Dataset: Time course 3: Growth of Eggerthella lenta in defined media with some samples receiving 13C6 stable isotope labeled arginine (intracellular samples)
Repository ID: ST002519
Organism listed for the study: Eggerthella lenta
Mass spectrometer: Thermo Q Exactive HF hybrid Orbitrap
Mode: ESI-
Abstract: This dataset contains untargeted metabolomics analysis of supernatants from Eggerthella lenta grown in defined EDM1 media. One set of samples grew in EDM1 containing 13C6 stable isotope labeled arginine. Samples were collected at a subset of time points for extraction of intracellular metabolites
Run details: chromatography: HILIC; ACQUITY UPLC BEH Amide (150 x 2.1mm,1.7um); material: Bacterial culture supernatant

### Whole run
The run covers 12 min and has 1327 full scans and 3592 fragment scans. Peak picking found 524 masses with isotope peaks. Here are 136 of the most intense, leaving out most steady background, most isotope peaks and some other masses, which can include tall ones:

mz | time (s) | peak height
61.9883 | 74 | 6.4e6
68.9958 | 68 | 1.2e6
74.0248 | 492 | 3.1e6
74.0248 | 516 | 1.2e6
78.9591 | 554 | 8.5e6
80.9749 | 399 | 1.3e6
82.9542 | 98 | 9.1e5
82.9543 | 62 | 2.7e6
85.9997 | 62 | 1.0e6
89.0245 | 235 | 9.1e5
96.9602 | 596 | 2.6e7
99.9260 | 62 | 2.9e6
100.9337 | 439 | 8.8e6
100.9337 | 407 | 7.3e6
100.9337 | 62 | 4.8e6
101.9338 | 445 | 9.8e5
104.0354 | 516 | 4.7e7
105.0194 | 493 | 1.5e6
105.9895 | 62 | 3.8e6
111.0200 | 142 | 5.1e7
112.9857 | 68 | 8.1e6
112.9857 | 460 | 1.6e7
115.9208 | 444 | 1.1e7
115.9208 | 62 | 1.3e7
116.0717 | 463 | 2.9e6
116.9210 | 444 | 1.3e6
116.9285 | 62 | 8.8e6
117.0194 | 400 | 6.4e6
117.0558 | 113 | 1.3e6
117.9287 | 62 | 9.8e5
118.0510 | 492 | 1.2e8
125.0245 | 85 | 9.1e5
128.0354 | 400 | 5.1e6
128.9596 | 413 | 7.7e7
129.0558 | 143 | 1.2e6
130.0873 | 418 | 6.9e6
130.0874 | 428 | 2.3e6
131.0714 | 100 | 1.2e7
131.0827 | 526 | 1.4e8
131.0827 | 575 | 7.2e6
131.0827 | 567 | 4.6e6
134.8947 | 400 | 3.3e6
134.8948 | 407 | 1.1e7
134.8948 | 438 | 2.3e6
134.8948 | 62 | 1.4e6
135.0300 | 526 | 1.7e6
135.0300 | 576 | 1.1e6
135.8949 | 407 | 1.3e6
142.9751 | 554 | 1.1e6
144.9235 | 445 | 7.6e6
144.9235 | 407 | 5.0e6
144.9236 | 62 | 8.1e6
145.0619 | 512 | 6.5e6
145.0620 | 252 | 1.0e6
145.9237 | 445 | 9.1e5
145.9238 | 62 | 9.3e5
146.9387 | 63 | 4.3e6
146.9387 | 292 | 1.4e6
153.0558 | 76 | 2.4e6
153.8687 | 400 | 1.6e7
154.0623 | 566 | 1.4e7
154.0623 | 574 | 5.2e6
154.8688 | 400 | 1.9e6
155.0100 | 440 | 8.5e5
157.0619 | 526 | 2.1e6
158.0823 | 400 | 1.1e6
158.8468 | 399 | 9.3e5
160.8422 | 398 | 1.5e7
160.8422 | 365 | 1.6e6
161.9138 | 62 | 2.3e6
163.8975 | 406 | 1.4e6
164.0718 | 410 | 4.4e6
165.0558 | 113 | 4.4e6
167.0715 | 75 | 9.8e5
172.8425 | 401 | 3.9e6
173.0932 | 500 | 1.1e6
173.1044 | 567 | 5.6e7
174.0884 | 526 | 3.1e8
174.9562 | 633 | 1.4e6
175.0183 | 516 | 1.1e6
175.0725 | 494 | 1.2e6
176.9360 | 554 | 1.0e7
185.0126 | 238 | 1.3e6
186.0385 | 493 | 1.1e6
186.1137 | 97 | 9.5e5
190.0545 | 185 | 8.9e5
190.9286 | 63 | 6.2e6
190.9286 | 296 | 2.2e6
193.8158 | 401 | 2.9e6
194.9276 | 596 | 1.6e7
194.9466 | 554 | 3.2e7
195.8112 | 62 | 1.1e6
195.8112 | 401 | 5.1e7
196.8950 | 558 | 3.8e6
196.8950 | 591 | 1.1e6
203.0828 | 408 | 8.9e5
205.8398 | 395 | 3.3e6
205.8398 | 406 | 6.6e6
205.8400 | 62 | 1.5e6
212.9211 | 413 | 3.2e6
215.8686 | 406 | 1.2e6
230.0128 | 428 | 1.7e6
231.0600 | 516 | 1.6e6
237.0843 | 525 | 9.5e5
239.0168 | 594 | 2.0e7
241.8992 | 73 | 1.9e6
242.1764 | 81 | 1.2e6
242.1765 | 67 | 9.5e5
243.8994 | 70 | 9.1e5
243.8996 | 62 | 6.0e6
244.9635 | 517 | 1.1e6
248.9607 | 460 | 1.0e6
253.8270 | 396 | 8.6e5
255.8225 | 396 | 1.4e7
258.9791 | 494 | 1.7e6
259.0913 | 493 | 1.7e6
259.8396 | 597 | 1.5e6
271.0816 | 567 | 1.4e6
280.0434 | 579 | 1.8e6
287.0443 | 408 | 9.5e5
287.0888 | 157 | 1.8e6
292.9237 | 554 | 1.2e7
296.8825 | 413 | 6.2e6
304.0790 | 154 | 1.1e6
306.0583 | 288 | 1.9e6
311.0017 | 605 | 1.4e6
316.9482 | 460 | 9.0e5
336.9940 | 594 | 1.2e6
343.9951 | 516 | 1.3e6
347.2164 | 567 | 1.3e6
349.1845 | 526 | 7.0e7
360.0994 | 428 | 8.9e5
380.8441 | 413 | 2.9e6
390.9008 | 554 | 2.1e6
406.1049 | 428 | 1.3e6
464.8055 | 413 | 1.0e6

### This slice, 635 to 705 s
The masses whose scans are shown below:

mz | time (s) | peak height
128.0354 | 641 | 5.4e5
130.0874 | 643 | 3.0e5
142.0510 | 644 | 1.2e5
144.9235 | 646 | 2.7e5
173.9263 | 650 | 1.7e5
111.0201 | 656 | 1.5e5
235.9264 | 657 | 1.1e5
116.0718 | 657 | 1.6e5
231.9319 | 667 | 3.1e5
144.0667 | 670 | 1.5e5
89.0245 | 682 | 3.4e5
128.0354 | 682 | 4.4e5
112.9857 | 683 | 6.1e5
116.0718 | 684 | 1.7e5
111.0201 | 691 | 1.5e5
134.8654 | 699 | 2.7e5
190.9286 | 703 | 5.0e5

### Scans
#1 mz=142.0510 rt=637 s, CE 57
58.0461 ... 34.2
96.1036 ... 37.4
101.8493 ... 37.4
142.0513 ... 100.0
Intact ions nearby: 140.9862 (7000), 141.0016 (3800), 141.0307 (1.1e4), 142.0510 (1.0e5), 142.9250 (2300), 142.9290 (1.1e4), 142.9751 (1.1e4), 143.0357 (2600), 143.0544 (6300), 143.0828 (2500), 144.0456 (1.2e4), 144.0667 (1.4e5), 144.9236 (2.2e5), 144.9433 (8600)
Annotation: Tentative composition C6H8NO3-. Much of the strong signal is not assigned to this ion.

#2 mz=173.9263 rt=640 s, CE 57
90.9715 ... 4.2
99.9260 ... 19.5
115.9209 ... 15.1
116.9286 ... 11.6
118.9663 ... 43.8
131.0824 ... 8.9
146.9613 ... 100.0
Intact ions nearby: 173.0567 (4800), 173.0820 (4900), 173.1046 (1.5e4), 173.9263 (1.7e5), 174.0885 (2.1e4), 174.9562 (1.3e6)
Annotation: Likely inorganic or metal-containing ion. Estimated probability 0.80.

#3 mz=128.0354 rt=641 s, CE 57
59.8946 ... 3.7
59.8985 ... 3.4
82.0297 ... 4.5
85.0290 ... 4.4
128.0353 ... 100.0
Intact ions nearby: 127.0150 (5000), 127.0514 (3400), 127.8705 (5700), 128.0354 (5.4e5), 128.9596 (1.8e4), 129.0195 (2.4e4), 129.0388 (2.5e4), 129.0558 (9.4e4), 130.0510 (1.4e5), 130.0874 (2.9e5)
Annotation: The ion is C5H6NO3-. Estimated probability 1.00.
Peaks:
  82.0297 = C4H4NO- loss of CH2O2
  85.0290 = C4H5O2- loss of HNCO
  128.0353 = C5H6NO3- precursor

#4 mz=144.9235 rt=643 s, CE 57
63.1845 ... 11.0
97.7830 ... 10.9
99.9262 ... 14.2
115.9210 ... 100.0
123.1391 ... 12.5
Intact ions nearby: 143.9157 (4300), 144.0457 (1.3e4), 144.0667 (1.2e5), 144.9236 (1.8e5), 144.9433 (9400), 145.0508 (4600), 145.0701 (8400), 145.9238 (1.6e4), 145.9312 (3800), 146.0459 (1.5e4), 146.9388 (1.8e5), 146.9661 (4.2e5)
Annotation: Likely inorganic or metal-containing ion. A better scan would help confirm this. Estimated probability 0.78.

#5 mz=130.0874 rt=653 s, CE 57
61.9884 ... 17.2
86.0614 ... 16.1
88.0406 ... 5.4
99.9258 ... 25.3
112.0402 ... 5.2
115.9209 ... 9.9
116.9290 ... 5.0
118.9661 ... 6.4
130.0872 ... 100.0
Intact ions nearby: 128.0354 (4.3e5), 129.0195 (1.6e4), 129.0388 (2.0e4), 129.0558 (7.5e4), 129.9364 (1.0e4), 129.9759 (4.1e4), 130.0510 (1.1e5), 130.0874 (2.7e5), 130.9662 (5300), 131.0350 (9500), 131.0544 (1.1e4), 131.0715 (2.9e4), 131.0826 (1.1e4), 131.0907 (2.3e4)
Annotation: The ion is C6H12NO2-.

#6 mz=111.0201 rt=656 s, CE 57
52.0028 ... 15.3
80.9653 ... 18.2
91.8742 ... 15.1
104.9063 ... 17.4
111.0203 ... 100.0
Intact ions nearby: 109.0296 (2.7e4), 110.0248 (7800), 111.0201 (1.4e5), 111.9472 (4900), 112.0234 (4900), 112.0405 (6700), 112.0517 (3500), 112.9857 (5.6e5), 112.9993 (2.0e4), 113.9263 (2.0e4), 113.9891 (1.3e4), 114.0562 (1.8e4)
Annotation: Tentative composition C4H3N2O2-.

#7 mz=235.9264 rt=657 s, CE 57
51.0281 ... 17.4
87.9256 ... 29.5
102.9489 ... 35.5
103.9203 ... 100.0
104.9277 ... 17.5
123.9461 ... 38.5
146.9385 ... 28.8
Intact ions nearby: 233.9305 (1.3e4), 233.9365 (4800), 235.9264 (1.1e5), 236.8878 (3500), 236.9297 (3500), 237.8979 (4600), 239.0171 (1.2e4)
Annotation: Likely inorganic or metal-containing ion. Estimated probability 0.80.

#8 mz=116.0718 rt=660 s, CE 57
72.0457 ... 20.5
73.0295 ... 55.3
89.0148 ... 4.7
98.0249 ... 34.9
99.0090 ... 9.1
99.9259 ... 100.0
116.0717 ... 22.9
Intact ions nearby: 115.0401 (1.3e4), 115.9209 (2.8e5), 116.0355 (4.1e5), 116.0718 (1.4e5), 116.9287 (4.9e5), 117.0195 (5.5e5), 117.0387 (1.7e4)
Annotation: Ion C5H10NO2-, likely [M-H]- of C5H11NO2; structure open. Much of the strong signal is not assigned to this ion. The spectrum may be mixed.

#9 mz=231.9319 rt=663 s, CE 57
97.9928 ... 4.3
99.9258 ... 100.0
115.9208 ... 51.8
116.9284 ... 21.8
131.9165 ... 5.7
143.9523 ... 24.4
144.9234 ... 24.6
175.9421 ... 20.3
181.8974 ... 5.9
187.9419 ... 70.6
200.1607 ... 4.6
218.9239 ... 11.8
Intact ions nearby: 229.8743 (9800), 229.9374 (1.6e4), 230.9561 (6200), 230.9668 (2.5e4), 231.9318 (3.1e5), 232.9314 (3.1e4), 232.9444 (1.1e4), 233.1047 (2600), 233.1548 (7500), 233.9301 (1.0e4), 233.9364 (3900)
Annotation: Likely inorganic or metal-containing ion. Estimated probability 0.80.

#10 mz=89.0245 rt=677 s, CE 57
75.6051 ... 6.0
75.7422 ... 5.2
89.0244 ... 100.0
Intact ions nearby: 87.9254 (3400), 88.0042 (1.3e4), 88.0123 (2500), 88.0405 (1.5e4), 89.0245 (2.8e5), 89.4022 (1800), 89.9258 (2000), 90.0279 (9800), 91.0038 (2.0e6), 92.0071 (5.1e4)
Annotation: The ion is C3H5O3-. A better scan would help confirm this.

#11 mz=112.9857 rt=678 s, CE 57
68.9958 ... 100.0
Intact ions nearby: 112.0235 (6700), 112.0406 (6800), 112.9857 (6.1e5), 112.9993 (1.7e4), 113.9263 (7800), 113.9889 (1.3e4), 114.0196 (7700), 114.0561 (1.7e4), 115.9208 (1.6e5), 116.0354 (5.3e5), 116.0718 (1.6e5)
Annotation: [M-H]- of C2HF3O2, probably Trifluoroacetic acid, O=C(O)C(F)(F)F. Estimated probability 0.76. Likely class: Carboxylic acids and derivatives. A better scan would help confirm this.
Structure candidates for C2HF3O2 [M-H]-, most likely first:
  Trifluoroacetic acid, O=C(O)C(F)(F)F (0.76)
  other (0.24)
Peaks:
  68.9958 = CF3- loss of CO2

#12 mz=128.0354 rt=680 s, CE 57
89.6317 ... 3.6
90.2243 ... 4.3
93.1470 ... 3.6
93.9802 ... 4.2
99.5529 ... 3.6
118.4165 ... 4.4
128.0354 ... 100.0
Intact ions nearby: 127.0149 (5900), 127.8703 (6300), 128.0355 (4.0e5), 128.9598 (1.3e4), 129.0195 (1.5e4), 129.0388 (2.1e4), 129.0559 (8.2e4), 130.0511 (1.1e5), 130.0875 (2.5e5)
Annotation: Tentative composition C5H6NO3-. A better scan would help confirm this.

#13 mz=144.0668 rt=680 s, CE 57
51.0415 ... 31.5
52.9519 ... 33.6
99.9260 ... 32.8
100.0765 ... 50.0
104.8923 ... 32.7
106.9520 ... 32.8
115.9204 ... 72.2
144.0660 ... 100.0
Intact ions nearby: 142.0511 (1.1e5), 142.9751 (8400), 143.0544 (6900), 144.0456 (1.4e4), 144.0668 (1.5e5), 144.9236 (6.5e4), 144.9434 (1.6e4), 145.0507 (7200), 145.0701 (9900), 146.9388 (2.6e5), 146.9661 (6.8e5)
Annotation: Tentative composition C6H10NO3-.

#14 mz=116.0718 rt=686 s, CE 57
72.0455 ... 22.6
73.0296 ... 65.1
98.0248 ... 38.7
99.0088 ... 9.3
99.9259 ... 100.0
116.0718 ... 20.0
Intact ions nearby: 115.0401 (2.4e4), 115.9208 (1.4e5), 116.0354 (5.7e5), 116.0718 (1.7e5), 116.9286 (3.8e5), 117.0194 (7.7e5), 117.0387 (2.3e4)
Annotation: Ion C5H10NO2-, likely [M-H]- of C5H11NO2; structure open. Much of the strong signal is not assigned to this ion. The spectrum may be mixed.

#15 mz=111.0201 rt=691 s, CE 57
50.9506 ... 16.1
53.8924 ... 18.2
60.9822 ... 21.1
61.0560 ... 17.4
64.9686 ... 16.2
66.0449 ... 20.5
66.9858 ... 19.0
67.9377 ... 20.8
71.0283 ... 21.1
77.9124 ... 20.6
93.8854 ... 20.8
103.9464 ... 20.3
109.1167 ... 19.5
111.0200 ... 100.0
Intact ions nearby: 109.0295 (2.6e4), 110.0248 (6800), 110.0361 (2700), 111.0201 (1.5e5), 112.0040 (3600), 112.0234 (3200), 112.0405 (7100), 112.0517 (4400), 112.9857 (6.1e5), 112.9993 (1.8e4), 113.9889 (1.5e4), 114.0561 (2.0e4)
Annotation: The ion is C4H3N2O2-. A better scan would help confirm this. Much of the strong signal is not assigned to this ion.

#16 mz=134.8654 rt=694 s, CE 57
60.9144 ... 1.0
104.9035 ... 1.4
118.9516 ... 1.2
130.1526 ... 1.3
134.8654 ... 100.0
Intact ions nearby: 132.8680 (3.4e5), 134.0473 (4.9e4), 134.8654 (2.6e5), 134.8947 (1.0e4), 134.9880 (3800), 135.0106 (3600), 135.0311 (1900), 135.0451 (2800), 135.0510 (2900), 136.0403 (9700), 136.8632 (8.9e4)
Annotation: Likely inorganic or metal-containing ion. Estimated probability 0.65.

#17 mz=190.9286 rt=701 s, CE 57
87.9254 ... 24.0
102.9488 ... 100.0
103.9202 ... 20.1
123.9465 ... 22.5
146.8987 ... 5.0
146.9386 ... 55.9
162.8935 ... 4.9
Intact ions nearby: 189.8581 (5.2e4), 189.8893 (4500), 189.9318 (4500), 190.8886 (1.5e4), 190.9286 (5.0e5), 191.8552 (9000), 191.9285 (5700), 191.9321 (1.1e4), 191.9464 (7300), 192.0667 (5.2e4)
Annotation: Likely inorganic or metal-containing ion. Estimated probability 0.80.

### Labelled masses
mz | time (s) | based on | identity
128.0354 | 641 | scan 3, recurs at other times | C5H6NO3- (perhaps background, or a peak's tail)
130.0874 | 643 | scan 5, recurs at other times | probably C6H12NO2- (perhaps background, or a peak's tail)
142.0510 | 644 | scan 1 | tentatively C6H8NO3- (the spectrum may be mixed)
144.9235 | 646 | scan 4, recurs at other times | probably an inorganic or metal-containing ion (perhaps background, or a peak's tail)
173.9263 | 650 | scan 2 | probably an inorganic or metal-containing ion
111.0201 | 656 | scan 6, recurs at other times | tentatively C4H3N2O2- (perhaps background, or a peak's tail)
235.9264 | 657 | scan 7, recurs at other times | probably an inorganic or metal-containing ion (perhaps background, or a peak's tail)
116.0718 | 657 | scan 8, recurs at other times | probably C5H11NO2 [M-H]- (the spectrum may be mixed) (perhaps background, or a peak's tail)
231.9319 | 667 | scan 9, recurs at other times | probably an inorganic or metal-containing ion (perhaps background, or a peak's tail)
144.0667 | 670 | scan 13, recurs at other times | tentatively C6H10NO3- (perhaps background, or a peak's tail)
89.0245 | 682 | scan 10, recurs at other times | probably C3H5O3- (perhaps background, or a peak's tail)
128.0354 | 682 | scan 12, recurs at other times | tentatively C5H6NO3- (perhaps background, or a peak's tail)
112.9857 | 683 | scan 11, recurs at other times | likely Trifluoroacetic acid, C2HF3O2 [M-H]-, usually a lab contaminant (perhaps background, or a peak's tail)
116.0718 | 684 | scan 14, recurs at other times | probably C5H11NO2 [M-H]- (the spectrum may be mixed) (perhaps background, or a peak's tail)
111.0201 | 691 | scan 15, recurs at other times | probably C4H3N2O2- (the spectrum may be mixed) (perhaps background, or a peak's tail)
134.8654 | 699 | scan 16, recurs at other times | probably an inorganic or metal-containing ion (perhaps background, or a peak's tail)
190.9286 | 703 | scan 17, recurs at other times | probably an inorganic or metal-containing ion (perhaps background, or a peak's tail)